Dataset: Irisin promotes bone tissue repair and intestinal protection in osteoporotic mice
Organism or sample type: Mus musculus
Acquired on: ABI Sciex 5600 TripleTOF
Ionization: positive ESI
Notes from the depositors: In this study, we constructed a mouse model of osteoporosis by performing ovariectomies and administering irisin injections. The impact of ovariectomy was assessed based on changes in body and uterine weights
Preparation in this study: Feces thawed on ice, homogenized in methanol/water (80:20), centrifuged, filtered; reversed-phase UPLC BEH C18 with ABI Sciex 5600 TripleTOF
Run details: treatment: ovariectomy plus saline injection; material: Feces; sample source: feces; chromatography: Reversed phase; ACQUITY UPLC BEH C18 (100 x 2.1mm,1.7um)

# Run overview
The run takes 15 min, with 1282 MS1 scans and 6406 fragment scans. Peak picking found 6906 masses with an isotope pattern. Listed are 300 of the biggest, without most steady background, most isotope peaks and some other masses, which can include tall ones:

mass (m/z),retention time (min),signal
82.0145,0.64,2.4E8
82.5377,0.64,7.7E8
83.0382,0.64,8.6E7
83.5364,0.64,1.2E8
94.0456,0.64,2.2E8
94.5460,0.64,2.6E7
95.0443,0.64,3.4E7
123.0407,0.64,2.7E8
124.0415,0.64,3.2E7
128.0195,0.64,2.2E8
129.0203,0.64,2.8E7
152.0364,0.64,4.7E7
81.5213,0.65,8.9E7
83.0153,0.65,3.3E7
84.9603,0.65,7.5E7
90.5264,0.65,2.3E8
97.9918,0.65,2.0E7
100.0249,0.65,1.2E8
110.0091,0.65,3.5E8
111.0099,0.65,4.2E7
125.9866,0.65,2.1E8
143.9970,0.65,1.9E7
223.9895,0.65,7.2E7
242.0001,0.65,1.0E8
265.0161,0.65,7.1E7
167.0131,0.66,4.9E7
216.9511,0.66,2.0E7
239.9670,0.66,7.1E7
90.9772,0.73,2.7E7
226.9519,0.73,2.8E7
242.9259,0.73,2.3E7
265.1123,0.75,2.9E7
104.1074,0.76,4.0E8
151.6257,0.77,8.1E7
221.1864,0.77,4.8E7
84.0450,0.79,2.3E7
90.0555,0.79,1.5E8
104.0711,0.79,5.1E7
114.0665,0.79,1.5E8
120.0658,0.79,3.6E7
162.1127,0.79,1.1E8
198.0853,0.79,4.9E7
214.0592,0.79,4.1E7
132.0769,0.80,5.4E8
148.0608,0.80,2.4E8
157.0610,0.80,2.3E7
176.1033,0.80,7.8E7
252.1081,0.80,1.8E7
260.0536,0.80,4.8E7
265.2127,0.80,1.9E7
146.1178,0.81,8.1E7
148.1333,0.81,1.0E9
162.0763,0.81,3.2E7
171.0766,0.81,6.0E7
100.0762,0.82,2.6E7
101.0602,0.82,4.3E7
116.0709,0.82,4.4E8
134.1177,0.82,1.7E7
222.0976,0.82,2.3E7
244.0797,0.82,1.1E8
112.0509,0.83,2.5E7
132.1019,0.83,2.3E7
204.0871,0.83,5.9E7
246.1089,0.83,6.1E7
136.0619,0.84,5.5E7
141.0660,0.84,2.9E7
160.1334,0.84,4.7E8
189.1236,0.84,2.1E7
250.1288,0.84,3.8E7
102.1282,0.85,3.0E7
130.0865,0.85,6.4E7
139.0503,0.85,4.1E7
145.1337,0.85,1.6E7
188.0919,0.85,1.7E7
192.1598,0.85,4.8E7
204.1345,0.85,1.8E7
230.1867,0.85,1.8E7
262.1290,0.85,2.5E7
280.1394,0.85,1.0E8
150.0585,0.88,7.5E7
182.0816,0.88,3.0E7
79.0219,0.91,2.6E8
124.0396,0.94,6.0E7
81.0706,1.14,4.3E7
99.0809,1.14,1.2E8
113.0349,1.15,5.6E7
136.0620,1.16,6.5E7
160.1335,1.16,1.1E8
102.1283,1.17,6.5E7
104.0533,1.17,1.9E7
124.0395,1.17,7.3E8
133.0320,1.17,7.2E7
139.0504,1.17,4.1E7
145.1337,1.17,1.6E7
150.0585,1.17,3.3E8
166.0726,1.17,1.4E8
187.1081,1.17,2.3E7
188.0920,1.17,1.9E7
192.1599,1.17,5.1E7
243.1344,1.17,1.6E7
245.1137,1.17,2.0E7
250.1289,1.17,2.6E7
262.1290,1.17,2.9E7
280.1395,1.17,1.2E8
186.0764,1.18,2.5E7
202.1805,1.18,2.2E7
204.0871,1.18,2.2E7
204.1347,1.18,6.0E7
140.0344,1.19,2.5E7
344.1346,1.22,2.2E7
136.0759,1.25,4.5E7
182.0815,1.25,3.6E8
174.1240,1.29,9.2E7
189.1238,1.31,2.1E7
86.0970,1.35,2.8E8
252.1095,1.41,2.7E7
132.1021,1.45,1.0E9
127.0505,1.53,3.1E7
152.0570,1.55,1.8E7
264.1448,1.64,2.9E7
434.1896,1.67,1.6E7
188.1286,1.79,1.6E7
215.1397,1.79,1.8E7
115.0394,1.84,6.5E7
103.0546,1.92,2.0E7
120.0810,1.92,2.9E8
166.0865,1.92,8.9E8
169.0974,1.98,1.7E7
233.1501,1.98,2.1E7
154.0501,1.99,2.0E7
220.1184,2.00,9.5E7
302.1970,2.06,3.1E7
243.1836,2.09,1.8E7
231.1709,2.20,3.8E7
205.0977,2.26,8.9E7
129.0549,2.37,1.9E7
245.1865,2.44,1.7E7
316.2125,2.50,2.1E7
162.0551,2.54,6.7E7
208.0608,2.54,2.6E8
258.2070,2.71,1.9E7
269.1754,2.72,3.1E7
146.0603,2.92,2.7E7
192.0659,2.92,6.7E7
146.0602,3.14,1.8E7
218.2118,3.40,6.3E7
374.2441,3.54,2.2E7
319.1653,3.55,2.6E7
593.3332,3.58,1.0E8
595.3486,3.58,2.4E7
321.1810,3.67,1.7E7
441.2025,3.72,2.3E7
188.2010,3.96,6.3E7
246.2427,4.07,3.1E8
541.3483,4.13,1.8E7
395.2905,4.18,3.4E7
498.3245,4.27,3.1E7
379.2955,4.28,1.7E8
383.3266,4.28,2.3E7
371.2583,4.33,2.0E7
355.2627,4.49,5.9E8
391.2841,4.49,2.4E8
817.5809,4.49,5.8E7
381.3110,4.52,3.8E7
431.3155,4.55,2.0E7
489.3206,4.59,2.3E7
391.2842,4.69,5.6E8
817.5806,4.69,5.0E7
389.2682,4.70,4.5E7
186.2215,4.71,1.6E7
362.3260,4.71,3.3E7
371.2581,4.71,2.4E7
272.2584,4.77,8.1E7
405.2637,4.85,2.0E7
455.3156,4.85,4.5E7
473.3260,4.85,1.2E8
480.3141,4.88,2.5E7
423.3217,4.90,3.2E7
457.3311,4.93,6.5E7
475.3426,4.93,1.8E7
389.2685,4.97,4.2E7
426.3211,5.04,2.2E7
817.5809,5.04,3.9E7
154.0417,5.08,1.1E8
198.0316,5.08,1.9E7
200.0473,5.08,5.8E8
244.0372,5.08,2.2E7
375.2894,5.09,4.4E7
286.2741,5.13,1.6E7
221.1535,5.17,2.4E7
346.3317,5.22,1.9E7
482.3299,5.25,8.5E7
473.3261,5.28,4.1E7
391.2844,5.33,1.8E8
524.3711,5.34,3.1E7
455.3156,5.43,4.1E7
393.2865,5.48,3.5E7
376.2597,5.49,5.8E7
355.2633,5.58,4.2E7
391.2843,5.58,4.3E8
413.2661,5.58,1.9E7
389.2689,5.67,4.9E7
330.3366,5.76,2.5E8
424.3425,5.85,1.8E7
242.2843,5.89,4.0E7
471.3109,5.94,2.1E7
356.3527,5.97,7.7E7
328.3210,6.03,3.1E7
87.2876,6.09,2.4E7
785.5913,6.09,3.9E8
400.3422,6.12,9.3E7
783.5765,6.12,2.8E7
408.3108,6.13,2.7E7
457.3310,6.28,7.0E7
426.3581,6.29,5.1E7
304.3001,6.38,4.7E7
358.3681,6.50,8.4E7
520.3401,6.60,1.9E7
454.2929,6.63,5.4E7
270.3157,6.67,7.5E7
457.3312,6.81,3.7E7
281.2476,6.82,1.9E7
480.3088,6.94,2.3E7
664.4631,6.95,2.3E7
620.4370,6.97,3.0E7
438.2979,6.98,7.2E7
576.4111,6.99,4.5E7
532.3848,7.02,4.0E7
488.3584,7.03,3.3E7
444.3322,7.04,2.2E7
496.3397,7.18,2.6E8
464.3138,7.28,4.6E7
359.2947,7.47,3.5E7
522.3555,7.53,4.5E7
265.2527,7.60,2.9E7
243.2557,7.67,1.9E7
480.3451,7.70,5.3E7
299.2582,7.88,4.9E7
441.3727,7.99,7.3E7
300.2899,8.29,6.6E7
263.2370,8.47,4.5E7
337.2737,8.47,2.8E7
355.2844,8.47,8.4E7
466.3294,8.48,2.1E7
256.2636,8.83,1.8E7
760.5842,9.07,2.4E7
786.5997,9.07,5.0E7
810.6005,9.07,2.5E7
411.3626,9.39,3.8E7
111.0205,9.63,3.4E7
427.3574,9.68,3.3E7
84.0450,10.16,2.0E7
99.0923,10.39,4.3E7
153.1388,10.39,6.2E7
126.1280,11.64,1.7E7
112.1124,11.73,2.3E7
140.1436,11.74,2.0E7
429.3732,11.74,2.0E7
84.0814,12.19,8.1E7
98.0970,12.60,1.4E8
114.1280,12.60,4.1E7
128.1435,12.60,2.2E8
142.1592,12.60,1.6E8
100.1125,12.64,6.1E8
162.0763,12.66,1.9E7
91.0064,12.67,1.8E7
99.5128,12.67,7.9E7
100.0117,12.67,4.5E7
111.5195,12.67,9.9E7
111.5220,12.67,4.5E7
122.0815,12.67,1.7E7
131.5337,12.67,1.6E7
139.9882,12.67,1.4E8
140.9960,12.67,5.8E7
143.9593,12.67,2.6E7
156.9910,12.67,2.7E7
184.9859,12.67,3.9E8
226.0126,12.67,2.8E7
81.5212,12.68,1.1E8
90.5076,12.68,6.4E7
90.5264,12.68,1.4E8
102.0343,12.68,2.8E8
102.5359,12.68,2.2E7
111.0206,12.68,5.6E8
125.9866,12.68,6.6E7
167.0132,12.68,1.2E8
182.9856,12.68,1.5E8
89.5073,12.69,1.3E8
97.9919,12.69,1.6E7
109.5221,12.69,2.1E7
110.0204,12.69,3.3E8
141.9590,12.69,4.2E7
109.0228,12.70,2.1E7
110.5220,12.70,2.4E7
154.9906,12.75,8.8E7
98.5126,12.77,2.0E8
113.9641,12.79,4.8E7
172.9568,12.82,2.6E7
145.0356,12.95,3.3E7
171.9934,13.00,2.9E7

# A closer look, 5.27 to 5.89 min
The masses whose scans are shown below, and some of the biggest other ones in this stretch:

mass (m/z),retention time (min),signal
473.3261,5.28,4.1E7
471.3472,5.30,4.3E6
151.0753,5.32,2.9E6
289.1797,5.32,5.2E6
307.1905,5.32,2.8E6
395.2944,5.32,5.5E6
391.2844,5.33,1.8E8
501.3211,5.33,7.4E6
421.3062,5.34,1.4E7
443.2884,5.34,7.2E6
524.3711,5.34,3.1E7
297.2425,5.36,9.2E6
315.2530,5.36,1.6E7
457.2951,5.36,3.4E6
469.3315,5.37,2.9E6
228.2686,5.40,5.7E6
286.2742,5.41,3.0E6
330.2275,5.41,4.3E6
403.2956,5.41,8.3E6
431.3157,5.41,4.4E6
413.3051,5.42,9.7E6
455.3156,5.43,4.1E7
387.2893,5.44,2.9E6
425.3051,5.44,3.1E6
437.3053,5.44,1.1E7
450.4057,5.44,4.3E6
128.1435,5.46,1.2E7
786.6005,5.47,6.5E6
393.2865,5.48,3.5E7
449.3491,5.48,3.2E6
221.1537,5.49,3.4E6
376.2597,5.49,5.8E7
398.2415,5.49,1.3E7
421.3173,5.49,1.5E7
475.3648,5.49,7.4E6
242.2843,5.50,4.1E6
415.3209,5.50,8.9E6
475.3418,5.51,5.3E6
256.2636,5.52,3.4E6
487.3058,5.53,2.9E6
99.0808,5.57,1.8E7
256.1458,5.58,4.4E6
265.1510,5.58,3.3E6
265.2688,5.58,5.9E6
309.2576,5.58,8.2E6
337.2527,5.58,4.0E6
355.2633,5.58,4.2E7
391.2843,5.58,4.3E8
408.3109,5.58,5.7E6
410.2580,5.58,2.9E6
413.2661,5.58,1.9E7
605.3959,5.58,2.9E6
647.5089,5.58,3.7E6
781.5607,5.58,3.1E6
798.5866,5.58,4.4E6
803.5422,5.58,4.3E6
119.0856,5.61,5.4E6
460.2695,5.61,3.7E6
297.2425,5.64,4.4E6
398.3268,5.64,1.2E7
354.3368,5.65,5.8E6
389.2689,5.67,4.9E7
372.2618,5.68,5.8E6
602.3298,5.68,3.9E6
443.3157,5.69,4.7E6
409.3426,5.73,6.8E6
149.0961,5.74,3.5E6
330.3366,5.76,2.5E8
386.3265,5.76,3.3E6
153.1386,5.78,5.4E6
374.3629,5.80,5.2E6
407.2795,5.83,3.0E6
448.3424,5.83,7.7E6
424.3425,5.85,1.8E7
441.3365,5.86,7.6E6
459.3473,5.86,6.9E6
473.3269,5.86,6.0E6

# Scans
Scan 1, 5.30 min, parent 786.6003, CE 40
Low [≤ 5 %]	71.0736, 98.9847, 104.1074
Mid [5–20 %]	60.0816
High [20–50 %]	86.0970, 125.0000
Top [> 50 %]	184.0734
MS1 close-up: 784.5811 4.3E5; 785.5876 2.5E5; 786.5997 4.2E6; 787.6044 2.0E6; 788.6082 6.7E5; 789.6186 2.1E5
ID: Fragments are those of a phosphatidylcholine. Mass fits PC 36:2, C44H84NO8P, as [M+H]+.
Assigned peaks: 60.0816 C3H10N+ | 86.0970 C5H12N+ | 98.9847 H4O4P+ | 125.0000 C2H6O4P+ | 184.0734 C5H15NO4P+

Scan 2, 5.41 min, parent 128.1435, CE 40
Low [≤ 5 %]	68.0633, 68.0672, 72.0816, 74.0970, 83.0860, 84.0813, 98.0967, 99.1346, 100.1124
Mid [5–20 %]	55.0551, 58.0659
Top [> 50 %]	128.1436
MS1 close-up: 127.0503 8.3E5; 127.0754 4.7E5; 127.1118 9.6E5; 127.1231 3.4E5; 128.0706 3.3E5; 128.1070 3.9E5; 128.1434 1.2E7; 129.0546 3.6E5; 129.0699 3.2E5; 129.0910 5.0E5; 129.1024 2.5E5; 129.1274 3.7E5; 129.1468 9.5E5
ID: The ion is C8H18N+. Estimated probability 1.00.
Assigned peaks: 55.0551 C4H7+ loss of C4H11N | 58.0659 C3H8N+ loss of C5H10 | 72.0816 C4H10N+ loss of C4H8 | 74.0970 C4H12N+ loss of C4H6 | 83.0860 C6H11+ loss of C2H7N | 84.0813 C5H10N+ loss of C3H8 | 98.0967 C6H12N+ loss of C2H6 | 100.1124 C6H14N+ loss of C2H4 | 128.1436 C8H18N+ precursor

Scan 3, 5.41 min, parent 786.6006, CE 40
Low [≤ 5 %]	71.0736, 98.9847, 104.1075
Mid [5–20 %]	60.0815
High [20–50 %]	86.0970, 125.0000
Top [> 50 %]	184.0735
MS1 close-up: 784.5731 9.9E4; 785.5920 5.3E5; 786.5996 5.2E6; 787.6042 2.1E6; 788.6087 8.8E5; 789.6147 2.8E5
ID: Lipid: PC 36:2 (C44H84NO8P, [M+H]+).
Assigned peaks: 60.0815 C3H10N+ | 86.0970 C5H12N+ | 125.0000 C2H6O4P+ | 184.0735 C5H15NO4P+

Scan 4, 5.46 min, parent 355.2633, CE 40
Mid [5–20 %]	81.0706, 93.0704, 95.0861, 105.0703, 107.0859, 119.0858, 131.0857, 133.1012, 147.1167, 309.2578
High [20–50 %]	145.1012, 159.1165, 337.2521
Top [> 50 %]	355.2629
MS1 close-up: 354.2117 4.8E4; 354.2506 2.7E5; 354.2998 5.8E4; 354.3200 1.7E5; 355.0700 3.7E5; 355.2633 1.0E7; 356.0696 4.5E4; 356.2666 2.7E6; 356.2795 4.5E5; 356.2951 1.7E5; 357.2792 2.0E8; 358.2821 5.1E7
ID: The ion is C24H35O2+. Estimated probability 1.00. Likely class: Steroids and steroid derivatives. May be an in-source fragment.
Assigned peaks: 81.0706 C6H9+ | 93.0704 C7H9+ | 95.0861 C7H11+ | 105.0703 C8H9+ | 107.0859 C8H11+ | 119.0858 C9H11+ | 131.0857 C10H11+ | 133.1012 C10H13+ | 145.1012 C11H13+ | 147.1167 C11H15+ | 159.1165 C12H15+ | 309.2578 C23H33+ loss of CH2O2 | 355.2629 C24H35O2+ precursor

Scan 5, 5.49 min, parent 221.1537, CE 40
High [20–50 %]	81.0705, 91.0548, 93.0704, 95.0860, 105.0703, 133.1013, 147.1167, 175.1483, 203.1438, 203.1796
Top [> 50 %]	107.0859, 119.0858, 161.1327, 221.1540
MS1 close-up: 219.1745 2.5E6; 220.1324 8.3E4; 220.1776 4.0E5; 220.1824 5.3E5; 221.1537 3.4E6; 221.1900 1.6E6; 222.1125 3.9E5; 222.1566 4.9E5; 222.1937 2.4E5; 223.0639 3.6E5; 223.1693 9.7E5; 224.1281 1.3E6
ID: The ion is C14H21O2+. Estimated probability 1.00.
Assigned peaks: 81.0705 C6H9+ | 91.0548 C7H7+ | 93.0704 C7H9+ | 95.0860 C7H11+ | 105.0703 C8H9+ | 107.0859 C8H11+ | 119.0858 C9H11+ | 133.1013 C10H13+ loss of C4H8O2 | 147.1167 C11H15+ loss of C3H6O2 | 161.1327 C12H17+ loss of C2H4O2 | 175.1483 C13H19+ loss of CH2O2 | 203.1438 C14H19O+ loss of H2O | 221.1540 C14H21O2+ precursor

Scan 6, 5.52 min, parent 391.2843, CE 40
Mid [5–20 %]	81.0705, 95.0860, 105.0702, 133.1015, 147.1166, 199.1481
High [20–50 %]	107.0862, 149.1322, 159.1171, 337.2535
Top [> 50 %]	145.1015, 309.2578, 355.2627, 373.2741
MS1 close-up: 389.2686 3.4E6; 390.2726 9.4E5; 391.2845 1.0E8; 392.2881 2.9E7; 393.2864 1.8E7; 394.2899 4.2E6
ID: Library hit: 12-Ketolithocholic acid; C24H38O4; [M+H]+; CC(CCC(=O)O)C1CCC2C3CCC4CC(O)CCC4(C)C3CC(=O)C12C.
Assigned peaks: 81.0705 C6H9+ | 95.0860 C7H11+ | 105.0702 C8H9+ | 107.0862 C8H11+ | 133.1015 C10H13+ | 145.1015 C11H13+ | 147.1166 C11H15+ | 149.1322 C11H17+ | 159.1171 C12H15+ | 199.1481 C15H19+ | 309.2578 C23H33+ | 337.2535 C24H33O+ loss of 3 H2O | 373.2741 C24H37O3+ loss of H2O

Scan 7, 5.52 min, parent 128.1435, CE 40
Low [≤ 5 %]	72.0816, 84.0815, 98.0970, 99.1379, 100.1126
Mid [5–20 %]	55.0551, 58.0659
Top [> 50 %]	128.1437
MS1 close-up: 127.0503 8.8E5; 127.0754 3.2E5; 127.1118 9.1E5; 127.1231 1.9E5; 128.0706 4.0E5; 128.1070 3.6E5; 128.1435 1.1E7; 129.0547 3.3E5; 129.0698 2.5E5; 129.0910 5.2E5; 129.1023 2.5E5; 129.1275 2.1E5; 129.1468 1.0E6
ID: The ion is C8H18N+. Estimated probability 1.00.
Assigned peaks: 55.0551 C4H7+ loss of C4H11N | 58.0659 C3H8N+ loss of C5H10 | 72.0816 C4H10N+ loss of C4H8 | 84.0815 C5H10N+ loss of C3H8 | 98.0970 C6H12N+ loss of C2H6 | 100.1126 C6H14N+ loss of C2H4 | 128.1437 C8H18N+ precursor

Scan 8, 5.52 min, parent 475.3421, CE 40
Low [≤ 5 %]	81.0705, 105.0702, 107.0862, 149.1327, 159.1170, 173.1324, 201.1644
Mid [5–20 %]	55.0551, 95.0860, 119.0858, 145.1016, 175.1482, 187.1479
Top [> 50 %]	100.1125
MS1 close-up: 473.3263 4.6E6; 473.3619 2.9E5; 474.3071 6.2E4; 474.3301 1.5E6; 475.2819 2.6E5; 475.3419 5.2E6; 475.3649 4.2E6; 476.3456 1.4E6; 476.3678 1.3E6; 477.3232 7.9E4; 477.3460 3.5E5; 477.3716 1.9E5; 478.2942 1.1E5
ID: Ion formula probably C29H47O5+. This ion alone may not settle the call. Some main peaks are unassigned, so the spectrum may be mixed.

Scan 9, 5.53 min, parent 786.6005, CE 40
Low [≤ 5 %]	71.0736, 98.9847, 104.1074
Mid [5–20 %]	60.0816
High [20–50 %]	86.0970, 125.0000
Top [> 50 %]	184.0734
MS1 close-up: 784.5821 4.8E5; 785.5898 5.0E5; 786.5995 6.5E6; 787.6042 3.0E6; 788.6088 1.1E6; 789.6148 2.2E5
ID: Fragments are those of a phosphatidylcholine. Mass fits PC 36:2, C44H84NO8P, as [M+H]+.
Assigned peaks: 60.0816 C3H10N+ | 86.0970 C5H12N+ | 98.9847 H4O4P+ | 125.0000 C2H6O4P+ | 184.0734 C5H15NO4P+

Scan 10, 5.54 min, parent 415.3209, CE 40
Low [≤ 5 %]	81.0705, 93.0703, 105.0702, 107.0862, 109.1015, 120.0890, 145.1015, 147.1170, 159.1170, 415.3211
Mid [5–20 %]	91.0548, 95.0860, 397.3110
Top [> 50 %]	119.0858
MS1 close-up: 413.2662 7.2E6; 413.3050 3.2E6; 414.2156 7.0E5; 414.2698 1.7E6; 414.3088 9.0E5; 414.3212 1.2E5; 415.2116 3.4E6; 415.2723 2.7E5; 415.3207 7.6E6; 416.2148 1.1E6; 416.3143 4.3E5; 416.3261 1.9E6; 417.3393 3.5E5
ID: The ion is C27H43O3+. Estimated probability 1.00.
Assigned peaks: 81.0705 C6H9+ | 91.0548 C7H7+ | 95.0860 C7H11+ | 107.0862 C8H11+ | 119.0858 C9H11+ | 159.1170 C12H15+ | 397.3110 C27H41O2+ loss of H2O | 415.3211 C27H43O3+ precursor

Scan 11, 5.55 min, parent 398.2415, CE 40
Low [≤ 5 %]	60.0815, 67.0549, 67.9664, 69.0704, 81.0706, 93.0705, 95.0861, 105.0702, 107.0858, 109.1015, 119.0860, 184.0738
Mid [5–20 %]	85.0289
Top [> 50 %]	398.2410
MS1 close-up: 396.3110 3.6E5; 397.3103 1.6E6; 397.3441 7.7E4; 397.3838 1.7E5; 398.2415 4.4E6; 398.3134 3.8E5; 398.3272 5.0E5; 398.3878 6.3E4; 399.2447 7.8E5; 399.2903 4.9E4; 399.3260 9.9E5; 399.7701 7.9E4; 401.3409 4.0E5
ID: [M+Na]+ of C21H33N3O3, probably CC(C)(C)C(=O)Nc1cc(NC(=O)C(C)(C)C)cc(NC(=O)C(C)(C)C)c1. This ion alone may not settle the call. Estimated probability 0.70.
Assigned peaks: 60.0815 C3H10N+ | 67.0549 C5H7+ | 69.0704 C5H9+ | 81.0706 C6H9+ | 85.0289 C4H5O2+ | 93.0705 C7H9+ | 95.0861 C7H11+ | 105.0702 C8H9+ | 107.0858 C8H11+ | 109.1015 C8H13+ | 119.0860 C9H11+ | 398.2410 C21H33N3NaO3+ precursor

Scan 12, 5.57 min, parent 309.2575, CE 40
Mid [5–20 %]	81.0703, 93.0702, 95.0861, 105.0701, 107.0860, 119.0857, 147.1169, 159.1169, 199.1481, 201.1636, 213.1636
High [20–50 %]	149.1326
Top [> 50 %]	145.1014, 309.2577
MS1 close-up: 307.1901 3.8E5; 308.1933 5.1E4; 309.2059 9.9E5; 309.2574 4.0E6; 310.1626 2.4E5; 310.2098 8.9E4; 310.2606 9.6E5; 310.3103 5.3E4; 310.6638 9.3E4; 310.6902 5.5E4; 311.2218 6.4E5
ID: Elutes with scan 6, whose fragments include this mass, so it may be a piece formed before the scan. Going by this scan only: The ion is C23H33+. May be an in-source fragment. Estimated probability 0.98.
Assigned peaks: 81.0703 C6H9+ | 93.0702 C7H9+ | 95.0861 C7H11+ | 105.0701 C8H9+ | 107.0860 C8H11+ | 119.0857 C9H11+ | 145.1014 C11H13+ | 147.1169 C11H15+ | 149.1326 C11H17+ | 159.1169 C12H15+ | 199.1481 C15H19+ | 201.1636 C15H21+ | 309.2577 C23H33+ precursor

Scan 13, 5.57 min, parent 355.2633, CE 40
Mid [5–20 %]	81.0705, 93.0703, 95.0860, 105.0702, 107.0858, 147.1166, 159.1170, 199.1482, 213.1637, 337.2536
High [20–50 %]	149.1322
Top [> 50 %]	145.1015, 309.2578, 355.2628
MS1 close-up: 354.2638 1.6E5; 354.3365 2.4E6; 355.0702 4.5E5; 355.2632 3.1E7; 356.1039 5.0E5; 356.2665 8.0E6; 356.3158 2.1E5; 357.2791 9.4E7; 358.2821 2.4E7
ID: Comes out with scan 6, and the two masses fit one molecule, C24H38O4, as [M+H]+ there and [M+H-2H2O]+ here. That would make the ion C24H35O2+.
Assigned peaks: 81.0705 C6H9+ | 93.0703 C7H9+ | 95.0860 C7H11+ | 105.0702 C8H9+ | 107.0858 C8H11+ | 145.1015 C11H13+ | 147.1166 C11H15+ | 149.1322 C11H17+ | 159.1170 C12H15+ | 199.1482 C15H19+ | 213.1637 C16H21+ | 309.2578 C23H33+ loss of CH2O2 | 337.2536 C24H33O+ loss of H2O | 355.2628 C24H35O2+ precursor

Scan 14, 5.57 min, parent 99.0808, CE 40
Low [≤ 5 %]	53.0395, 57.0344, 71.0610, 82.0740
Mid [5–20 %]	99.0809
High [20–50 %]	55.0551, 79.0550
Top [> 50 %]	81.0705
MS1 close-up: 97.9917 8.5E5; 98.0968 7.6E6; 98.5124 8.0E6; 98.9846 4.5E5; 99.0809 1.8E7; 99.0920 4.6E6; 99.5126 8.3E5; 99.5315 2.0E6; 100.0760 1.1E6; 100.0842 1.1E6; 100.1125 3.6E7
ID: The ion is C6H11O+. Estimated probability 1.00.
Assigned peaks: 55.0551 C4H7+ loss of C2H4O | 57.0344 C3H5O+ loss of C3H6 | 81.0705 C6H9+ loss of H2O | 99.0809 C6H11O+ precursor

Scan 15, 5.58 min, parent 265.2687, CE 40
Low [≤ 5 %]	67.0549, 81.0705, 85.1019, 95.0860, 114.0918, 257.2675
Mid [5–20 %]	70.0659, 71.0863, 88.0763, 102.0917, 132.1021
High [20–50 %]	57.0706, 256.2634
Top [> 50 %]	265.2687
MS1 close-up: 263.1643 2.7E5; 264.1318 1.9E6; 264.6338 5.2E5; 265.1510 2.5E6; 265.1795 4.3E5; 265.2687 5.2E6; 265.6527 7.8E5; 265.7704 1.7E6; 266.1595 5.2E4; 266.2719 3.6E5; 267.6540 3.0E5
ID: Small ions: 57.0706 C4H9+. No confident formula. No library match. The spectrum may be mixed.

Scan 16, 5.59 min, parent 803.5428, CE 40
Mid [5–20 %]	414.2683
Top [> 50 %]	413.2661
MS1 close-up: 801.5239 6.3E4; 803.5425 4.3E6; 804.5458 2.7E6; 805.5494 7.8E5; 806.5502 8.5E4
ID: Elutes with scan 6, and together they fit one molecule, C24H38O4, as [M+H]+ there and [2M+Na]+ here. That would make the ion C48H76NaO8+.
Assigned peaks: 413.2661 C24H38NaO4+

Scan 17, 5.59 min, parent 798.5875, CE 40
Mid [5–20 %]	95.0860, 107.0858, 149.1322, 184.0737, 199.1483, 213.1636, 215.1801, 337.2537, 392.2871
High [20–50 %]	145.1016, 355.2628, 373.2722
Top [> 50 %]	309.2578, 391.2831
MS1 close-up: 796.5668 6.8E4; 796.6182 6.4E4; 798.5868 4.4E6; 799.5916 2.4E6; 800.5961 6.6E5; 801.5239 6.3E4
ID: Appears at about the same time as scan 6, and together they fit one molecule, C24H38O4, as [M+H]+ there and [2M+NH4]+ here. So this ion is probably C48H80NO8+.

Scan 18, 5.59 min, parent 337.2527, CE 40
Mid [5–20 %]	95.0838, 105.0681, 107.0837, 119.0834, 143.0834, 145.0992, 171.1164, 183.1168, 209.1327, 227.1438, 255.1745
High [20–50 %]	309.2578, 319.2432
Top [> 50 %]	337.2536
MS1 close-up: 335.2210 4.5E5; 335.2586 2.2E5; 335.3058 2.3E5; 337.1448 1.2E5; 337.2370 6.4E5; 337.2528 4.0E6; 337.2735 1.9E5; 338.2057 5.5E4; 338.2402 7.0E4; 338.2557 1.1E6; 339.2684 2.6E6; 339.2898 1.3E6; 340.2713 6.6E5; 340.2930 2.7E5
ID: Comes out with scan 6, which has this ion among its fragments, so it may be a piece formed before the scan. Without that clue: The ion is C24H33O+. May be an in-source fragment. Estimated probability 0.98.
Assigned peaks: 183.1168 C14H15+ | 209.1327 C16H17+ | 227.1438 C16H19O+ | 255.1745 C18H23O+ loss of C6H10 | 309.2578 C23H33+ loss of CO | 319.2432 C24H31+ loss of H2O | 337.2536 C24H33O+ precursor

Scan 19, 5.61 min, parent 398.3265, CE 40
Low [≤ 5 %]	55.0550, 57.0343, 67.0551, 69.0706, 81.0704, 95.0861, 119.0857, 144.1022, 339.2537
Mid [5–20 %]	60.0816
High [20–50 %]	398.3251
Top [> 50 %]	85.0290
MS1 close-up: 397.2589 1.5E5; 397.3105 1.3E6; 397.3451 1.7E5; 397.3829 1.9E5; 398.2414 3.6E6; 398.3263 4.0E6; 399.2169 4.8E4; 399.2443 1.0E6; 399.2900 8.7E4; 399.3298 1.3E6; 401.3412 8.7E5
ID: The ion is C23H44NO4+. Estimated probability 1.00.
Assigned peaks: 60.0816 C3H10N+ | 85.0290 C4H5O2+ | 398.3251 C23H44NO4+ precursor

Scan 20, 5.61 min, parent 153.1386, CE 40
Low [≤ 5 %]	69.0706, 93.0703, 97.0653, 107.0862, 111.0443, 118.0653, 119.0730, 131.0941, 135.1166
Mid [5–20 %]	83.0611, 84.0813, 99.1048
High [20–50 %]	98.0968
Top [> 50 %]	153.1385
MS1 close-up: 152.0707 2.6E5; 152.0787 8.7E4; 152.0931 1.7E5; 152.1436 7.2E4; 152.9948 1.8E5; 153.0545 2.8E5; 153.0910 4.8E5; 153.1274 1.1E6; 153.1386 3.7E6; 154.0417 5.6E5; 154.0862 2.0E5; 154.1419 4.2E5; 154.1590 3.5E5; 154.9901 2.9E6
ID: The ion is C9H17N2+. Estimated probability 0.94.
Assigned peaks: 69.0706 C5H9+ loss of C4H8N2 | 83.0611 C4H7N2+ loss of C5H10 | 84.0813 C5H10N+ loss of C4H7N | 93.0703 C7H9+ loss of C2H8N2 | 98.0968 C6H12N+ loss of C3H5N | 107.0862 C8H11+ loss of CH6N2 | 153.1385 C9H17N2+ precursor

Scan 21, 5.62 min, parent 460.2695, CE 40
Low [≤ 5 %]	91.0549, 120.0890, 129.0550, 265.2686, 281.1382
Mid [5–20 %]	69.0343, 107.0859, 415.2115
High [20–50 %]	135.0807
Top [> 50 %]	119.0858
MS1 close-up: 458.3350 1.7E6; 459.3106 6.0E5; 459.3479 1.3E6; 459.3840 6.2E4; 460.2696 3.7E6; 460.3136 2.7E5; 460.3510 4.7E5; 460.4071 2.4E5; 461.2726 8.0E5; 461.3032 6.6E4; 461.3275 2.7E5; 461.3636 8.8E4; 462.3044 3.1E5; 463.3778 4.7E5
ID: Ranked ion formulas (unconfirmed): C26H38NO6+ 0.84. Assuming C26H38NO6+: fragment formulas: 415.2115 C24H31O6+, 281.1382 C15H21O5+, 135.0807 C9H11O+, 119.0858 C9H11+, 107.0859 C8H11+, 91.0549 C7H7+, 69.0343 C4H5O+. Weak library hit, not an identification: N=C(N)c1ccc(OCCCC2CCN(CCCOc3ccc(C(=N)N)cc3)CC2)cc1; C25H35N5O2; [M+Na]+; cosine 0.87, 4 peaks.

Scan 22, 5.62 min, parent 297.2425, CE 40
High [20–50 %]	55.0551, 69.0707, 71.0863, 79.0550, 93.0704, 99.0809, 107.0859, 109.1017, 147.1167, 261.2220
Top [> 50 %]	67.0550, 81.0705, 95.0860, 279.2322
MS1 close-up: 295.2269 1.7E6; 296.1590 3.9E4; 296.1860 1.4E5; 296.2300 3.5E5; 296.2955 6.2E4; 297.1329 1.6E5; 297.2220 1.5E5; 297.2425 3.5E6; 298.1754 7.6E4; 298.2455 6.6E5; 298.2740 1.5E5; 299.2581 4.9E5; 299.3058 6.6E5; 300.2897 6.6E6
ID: The ion is C18H33O3+. Estimated probability 1.00.
Assigned peaks: 55.0551 C4H7+ | 67.0550 C5H7+ | 69.0707 C5H9+ | 71.0863 C5H11+ | 79.0550 C6H7+ | 81.0705 C6H9+ | 93.0704 C7H9+ | 95.0860 C7H11+ | 99.0809 C6H11O+ | 107.0859 C8H11+ | 109.1017 C8H13+ | 147.1167 C11H15+ | 261.2220 C18H29O+ loss of 2 H2O | 279.2322 C18H31O2+ loss of H2O

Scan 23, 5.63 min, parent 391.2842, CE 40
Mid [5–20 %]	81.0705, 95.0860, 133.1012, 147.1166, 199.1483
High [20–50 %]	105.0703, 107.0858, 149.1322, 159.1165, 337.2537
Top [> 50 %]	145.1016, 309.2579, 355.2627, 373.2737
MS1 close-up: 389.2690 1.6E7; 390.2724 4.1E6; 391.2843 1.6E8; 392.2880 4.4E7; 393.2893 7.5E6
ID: C24H38O4, seen as [M+H]+. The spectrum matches 12-Ketolithocholic acid, CC(CCC(=O)O)C1CCC2C3CCC4CC(O)CCC4(C)C3CC(=O)C12C (MSI level 2).
Assigned peaks: 81.0705 C6H9+ | 95.0860 C7H11+ | 105.0703 C8H9+ | 107.0858 C8H11+ | 133.1012 C10H13+ | 145.1016 C11H13+ | 147.1166 C11H15+ | 149.1322 C11H17+ | 159.1165 C12H15+ | 199.1483 C15H19+ | 309.2579 C23H33+ | 337.2537 C24H33O+ loss of 3 H2O | 373.2737 C24H37O3+ loss of H2O

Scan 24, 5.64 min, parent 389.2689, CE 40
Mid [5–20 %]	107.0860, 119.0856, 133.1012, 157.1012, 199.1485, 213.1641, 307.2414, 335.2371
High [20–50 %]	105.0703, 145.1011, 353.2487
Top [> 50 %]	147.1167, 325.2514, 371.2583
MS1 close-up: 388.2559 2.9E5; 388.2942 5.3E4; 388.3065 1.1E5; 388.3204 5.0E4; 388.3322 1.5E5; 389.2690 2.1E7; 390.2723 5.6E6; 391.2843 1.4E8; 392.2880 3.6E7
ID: Likely formula C24H36O4 ([M+H]+, ion C24H37O4+). Estimated probability 0.88. Likely class: Steroids and steroid derivatives.
Assigned peaks: 105.0703 C8H9+ | 107.0860 C8H11+ | 119.0856 C9H11+ | 133.1012 C10H13+ | 145.1011 C11H13+ | 147.1167 C11H15+ | 157.1012 C12H13+ | 199.1485 C15H19+ | 213.1641 C16H21+ | 335.2371 C24H31O+ loss of 3 H2O | 353.2487 C24H33O2+ loss of 2 H2O | 371.2583 C24H35O3+ loss of H2O
Structure candidates for C24H36O4 [M+H]+, most likely first: 3,12-Diketocholanic acid, CC(CCC(=O)O)C1CCC2C3CCC4CC(=O)CCC4(C)C3CC(=O)C12C 0.48 | 7,12-Dioxo-5beta-cholan-24-oic acid, CC(CCC(=O)O)C1CCC2C3C(=O)CC4CCCCC4(C)C3CC(=O)C12C 0.04 | CC(CCC(=O)O)C1CCC2C3CCC4CCCC(=O)C4(C)C3CC(=O)C12C 0.04 | 3,7-Diketocholanic acid, CC(CCC(=O)O)C1CCC2C3C(=O)CC4CC(=O)CCC4(C)C3CCC12C 0.03 | not listed 0.41

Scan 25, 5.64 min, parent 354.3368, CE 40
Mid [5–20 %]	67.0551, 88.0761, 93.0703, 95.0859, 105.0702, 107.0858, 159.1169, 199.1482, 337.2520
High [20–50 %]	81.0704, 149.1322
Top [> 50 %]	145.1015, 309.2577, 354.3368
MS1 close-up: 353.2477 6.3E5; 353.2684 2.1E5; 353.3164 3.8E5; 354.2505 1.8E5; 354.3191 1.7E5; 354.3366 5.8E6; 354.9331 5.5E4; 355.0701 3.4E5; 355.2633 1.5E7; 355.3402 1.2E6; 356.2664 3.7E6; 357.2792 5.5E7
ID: Ion formula probably C22H44NO2+. This spectrum alone may not be enough to confirm it. Estimated probability 0.75.
Assigned peaks: 67.0551 C5H7+ | 81.0704 C6H9+ | 88.0761 C4H10NO+ | 93.0703 C7H9+ | 95.0859 C7H11+ | 105.0702 C8H9+ | 107.0858 C8H11+ | 145.1015 C11H13+ | 149.1322 C11H17+ | 159.1169 C12H15+ | 354.3368 C22H44NO2+ precursor

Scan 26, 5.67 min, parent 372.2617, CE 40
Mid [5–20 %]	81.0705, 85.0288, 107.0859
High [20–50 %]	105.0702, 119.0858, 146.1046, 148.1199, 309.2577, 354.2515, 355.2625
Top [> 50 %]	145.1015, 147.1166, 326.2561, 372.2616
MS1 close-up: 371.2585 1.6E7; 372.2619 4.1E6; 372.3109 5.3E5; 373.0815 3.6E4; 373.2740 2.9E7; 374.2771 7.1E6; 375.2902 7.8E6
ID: The ion is C24H35O3+. What was isolated is the M+1 isotope of that ion. Estimated probability 0.98.

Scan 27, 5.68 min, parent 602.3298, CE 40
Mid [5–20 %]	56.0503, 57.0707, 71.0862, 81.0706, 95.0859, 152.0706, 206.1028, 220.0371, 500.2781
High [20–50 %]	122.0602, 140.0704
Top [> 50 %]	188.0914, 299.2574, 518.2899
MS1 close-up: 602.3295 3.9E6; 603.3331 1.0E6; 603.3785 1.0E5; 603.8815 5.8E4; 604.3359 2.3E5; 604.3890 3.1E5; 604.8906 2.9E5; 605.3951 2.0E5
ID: Small ions: 95.0859 C7H11+, 81.0706 C6H9+, 71.0862 C5H11+, 57.0707 C4H9+, 56.0503 C3H6N+. No confident formula. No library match.

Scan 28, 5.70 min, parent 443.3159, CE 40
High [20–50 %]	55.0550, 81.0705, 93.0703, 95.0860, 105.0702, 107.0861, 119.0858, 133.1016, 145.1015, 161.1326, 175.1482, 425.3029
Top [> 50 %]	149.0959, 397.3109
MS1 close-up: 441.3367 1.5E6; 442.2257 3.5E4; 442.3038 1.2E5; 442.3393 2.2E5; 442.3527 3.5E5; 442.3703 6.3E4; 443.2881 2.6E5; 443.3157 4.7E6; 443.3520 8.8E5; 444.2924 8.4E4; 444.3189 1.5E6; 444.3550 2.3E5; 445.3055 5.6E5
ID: Likely formula C28H42O4 ([M+H]+, ion C28H43O4+). Estimated probability 0.88.
Assigned peaks: 55.0550 C4H7+ | 81.0705 C6H9+ | 93.0703 C7H9+ | 95.0860 C7H11+ | 105.0702 C8H9+ | 107.0861 C8H11+ | 119.0858 C9H11+ | 133.1016 C10H13+ | 145.1015 C11H13+ | 149.0959 C10H13O+ | 161.1326 C12H17+ | 175.1482 C13H19+ | 397.3109 C27H41O2+ loss of CH2O2

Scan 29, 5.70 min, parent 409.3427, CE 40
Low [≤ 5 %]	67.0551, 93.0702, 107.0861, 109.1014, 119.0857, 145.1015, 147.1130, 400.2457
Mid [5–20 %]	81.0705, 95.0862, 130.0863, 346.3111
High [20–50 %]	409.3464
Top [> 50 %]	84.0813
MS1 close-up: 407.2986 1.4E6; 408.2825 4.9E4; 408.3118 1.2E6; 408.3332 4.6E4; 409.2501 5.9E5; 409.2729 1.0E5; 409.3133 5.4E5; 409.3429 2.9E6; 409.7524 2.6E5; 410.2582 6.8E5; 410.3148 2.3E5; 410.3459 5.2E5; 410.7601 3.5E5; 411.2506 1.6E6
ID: Likely formula C24H44N2O3 ([M+H]+, ion C24H45N2O3+). Estimated probability 0.95. Likely class: Carboxylic acids and derivatives.
Assigned peaks: 67.0551 C5H7+ | 81.0705 C6H9+ | 84.0813 C5H10N+ | 95.0862 C7H11+ | 130.0863 C6H12NO2+ | 147.1130 C6H15N2O2+ | 346.3111 C23H40NO+ loss of CH5NO2 | 409.3464 C24H45N2O3+ precursor

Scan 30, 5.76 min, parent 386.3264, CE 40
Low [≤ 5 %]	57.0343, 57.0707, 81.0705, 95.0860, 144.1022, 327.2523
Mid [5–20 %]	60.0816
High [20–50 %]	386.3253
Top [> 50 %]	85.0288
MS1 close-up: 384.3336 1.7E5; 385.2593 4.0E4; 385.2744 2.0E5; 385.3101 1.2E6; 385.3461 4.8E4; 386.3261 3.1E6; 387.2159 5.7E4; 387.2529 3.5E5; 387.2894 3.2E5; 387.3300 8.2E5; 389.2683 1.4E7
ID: CAR 15:0, C22H43NO4, [M+H]+; acylcarnitine by its class-specific fragments.
Assigned peaks: 60.0816 C3H10N+ | 85.0288 C4H5O2+ | 386.3253 C22H44NO4+ precursor

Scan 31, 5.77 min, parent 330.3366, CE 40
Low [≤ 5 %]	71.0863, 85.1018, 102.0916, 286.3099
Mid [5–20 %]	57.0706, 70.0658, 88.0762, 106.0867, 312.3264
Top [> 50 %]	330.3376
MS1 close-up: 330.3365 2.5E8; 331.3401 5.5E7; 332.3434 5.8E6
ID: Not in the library, but it fragments like Lauryldiethanolamine (CCCCCCCCCCCCN(CCO)CCO) offset by +56.0626 = +C4H8. Likely C20H43NO2, observed as [M+H]+. Reads as C4H8 more (longer chain).
Assigned peaks: 57.0706 C4H9+ | 70.0658 C4H8N+ | 71.0863 C5H11+ | 85.1018 C6H13+ | 88.0762 C4H10NO+ | 102.0916 C5H12NO+ | 106.0867 C4H12NO2+ | 312.3264 C20H42NO+ loss of H2O | 330.3376 C20H44NO2+ precursor

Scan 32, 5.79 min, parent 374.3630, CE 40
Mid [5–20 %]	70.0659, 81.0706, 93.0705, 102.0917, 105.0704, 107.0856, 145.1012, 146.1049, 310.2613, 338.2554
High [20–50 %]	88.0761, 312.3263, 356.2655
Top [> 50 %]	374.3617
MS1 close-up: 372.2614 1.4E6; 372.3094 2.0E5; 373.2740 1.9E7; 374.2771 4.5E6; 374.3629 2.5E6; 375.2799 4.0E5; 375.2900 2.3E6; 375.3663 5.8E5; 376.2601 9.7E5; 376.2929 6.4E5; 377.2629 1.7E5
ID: Small ions: 145.1012 C11H13+, 107.0856 C8H11+, 105.0704 C8H9+, 102.0917 C5H12NO+, 93.0705 C7H9+, 88.0761 C4H10NO+, 81.0706 C6H9+, 70.0659 C4H8N+. Possible markers: 70.0659 (proline immonium). No confident formula. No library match. The spectrum may be mixed.

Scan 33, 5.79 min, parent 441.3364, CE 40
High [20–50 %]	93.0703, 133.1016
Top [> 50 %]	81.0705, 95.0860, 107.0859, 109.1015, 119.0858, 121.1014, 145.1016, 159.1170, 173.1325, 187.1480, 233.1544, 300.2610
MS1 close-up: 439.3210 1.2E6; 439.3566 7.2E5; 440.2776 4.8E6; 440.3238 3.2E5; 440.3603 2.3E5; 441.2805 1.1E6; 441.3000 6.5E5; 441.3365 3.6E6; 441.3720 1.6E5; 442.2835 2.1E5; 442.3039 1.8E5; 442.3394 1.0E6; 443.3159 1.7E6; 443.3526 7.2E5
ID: The ion is C29H45O3+. Estimated probability 0.98.
Assigned peaks: 81.0705 C6H9+ | 93.0703 C7H9+ | 95.0860 C7H11+ | 107.0859 C8H11+ | 109.1015 C8H13+ | 119.0858 C9H11+ | 121.1014 C9H13+ | 133.1016 C10H13+ | 145.1016 C11H13+ | 159.1170 C12H15+ | 173.1325 C13H17+ | 187.1480 C14H19+ | 233.1544 C15H21O2+

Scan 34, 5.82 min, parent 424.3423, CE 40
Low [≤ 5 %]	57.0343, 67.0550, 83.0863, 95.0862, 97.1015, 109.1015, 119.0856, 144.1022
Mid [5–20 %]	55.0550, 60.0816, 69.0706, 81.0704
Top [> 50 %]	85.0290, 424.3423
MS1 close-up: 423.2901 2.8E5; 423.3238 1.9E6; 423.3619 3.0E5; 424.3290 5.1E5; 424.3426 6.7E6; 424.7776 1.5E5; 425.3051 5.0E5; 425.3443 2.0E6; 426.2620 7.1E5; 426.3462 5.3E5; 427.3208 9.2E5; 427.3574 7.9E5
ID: The ion is C25H46NO4+. Estimated probability 1.00. Likely class: Fatty Acyls.
Assigned peaks: 55.0550 C4H7+ | 60.0816 C3H10N+ | 69.0706 C5H9+ | 81.0704 C6H9+ | 85.0290 C4H5O2+ | 95.0862 C7H11+ | 424.3423 C25H46NO4+ precursor

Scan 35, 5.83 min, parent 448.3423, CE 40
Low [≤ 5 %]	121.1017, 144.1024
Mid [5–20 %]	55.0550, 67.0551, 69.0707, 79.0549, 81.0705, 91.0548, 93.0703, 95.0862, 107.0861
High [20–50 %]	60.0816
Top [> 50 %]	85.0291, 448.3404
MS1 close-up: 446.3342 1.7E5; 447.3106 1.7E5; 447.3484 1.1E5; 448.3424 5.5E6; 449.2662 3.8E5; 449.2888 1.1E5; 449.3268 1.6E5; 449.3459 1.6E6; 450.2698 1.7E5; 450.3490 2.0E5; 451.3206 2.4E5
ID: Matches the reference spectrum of CAR 20:4: C27H45NO4, ion [M+H]+.
Assigned peaks: 55.0550 C4H7+ | 60.0816 C3H10N+ | 67.0551 C5H7+ | 69.0707 C5H9+ | 79.0549 C6H7+ | 81.0705 C6H9+ | 85.0291 C4H5O2+ | 91.0548 C7H7+ | 93.0703 C7H9+ | 95.0862 C7H11+ | 107.0861 C8H11+ | 121.1017 C9H13+ | 144.1024 C7H14NO2+ | 448.3404 C27H46NO4+ precursor

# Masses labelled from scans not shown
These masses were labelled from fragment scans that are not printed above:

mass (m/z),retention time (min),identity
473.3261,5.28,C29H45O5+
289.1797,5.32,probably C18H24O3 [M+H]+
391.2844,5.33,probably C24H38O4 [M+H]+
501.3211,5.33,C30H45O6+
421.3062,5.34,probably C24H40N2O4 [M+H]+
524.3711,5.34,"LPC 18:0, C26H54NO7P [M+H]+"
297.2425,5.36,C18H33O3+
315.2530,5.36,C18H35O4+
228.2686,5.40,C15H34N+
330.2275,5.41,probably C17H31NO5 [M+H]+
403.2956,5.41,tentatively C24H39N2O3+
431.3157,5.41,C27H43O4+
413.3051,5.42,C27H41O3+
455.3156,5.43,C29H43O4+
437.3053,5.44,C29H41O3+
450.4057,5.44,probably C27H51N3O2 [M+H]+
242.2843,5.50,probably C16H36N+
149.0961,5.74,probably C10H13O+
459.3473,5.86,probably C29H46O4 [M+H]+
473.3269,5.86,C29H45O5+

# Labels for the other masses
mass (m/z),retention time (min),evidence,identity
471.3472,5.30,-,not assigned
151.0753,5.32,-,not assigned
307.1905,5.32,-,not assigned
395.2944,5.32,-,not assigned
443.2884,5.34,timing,probably [M+Na]+ of the molecule that gives 421.3062 (C24H40N2O4)
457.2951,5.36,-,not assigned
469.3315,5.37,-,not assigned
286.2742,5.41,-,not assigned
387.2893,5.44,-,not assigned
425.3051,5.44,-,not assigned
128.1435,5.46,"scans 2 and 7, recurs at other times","C8H18N+ (perhaps background, or a peak's tail)"
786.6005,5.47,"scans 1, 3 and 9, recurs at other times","PC 36:2, C44H84NO8P [M+H]+ (perhaps background, or a peak's tail)"
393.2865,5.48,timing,"probably [M+NH4]+ of the molecule that gives 398.2415 (C21H33N3O3), usually a lab contaminant"
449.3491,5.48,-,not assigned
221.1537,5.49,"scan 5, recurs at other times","C14H21O2+ (perhaps background, or a peak's tail)"
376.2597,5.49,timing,"probably [M+H]+ of the molecule that gives 398.2415 (C21H33N3O3), usually a lab contaminant"
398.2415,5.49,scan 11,"likely CC(C)(C)C(=O)Nc1cc(NC(=O)C(C)(C)C)cc(NC(=O)C(C)(C)C)c1, C21H33N3O3 [M+Na]+, usually a lab contaminant"
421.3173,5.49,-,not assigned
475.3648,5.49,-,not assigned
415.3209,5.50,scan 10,C27H43O3+
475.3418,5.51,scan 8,tentatively C29H47O5+ (the spectrum may be mixed)
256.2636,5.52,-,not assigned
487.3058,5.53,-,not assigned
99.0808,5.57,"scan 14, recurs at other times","C6H11O+ (perhaps background, or a peak's tail)"
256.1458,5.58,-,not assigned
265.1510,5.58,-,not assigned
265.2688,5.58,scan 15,not assigned
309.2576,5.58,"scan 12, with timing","C23H33+, probably an in-source fragment of the molecule that gives 391.2843 (putatively 12-Ketolithocholic acid)"
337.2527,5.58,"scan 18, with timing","C24H33O+, probably an in-source fragment of the molecule that gives 391.2843 (putatively 12-Ketolithocholic acid)"
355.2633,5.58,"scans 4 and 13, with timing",probably [M+H-2H2O]+ of the molecule that gives 391.2843 (putatively 12-Ketolithocholic acid)
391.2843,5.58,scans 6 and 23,"putatively 12-Ketolithocholic acid, C24H38O4 [M+H]+"
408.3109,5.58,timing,probably [M+NH4]+ of the molecule that gives 391.2843 (putatively 12-Ketolithocholic acid)
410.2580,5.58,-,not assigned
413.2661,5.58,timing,probably [M+Na]+ of the molecule that gives 391.2843 (putatively 12-Ketolithocholic acid)
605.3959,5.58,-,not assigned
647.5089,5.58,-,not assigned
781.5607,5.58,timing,probably [2M+H]+ of the molecule that gives 391.2843 (putatively 12-Ketolithocholic acid)
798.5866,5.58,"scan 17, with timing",probably [2M+NH4]+ of the molecule that gives 391.2843 (putatively 12-Ketolithocholic acid)
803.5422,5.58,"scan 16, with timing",probably [2M+Na]+ of the molecule that gives 391.2843 (putatively 12-Ketolithocholic acid)
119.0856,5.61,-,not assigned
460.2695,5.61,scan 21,not assigned
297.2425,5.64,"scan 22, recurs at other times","C18H33O3+ (perhaps background, or a peak's tail)"
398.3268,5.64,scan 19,C23H44NO4+
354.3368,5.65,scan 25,tentatively C22H44NO2+
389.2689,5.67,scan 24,probably C24H36O4 [M+H]+
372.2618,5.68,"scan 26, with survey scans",probably an isotope peak of 371.2584
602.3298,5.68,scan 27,not assigned
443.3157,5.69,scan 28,probably C28H42O4 [M+H]+
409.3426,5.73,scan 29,probably C24H44N2O3 [M+H]+
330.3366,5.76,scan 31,probably C20H43NO2 [M+H]+
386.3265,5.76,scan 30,"CAR 15:0, C22H43NO4 [M+H]+"
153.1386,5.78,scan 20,C9H17N2+
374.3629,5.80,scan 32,not assigned
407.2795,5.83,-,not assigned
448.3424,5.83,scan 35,"putatively CAR 20:4, C27H45NO4 [M+H]+"
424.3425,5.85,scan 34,C25H46NO4+
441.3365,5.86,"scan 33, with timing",probably [M+H-H2O]+ of the molecule that gives 459.3473 (C29H46O4)

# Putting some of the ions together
- At 5.34 min, 2 masses probably come from one molecule, C24H40N2O4: 421.3062 [M+H]+ and 443.2884 [M+Na]+.
- At 5.49 min, 3 masses probably come from one molecule, likely CC(C)(C)C(=O)Nc1cc(NC(=O)C(C)(C)C)cc(NC(=O)C(C)(C)C)c1 (C21H33N3O3), usually a lab contaminant: 398.2415 [M+Na]+, 376.2597 [M+H]+ and 393.2865 [M+NH4]+.
- At 5.58 min, 9 masses probably come from one molecule, putatively 12-Ketolithocholic acid (C24H38O4): 391.2843 [M+H]+, 413.2661 [M+Na]+, 408.3109 [M+NH4]+, 355.2633 [M+H-2H2O]+, 781.5607 [2M+H]+, 803.5422 [2M+Na]+, 798.5866 [2M+NH4]+, 309.2576 fragment and 337.2527 fragment.
- At 5.86 min, 2 masses probably come from one molecule, C29H46O4: 459.3473 [M+H]+ and 441.3365 [M+H-H2O]+.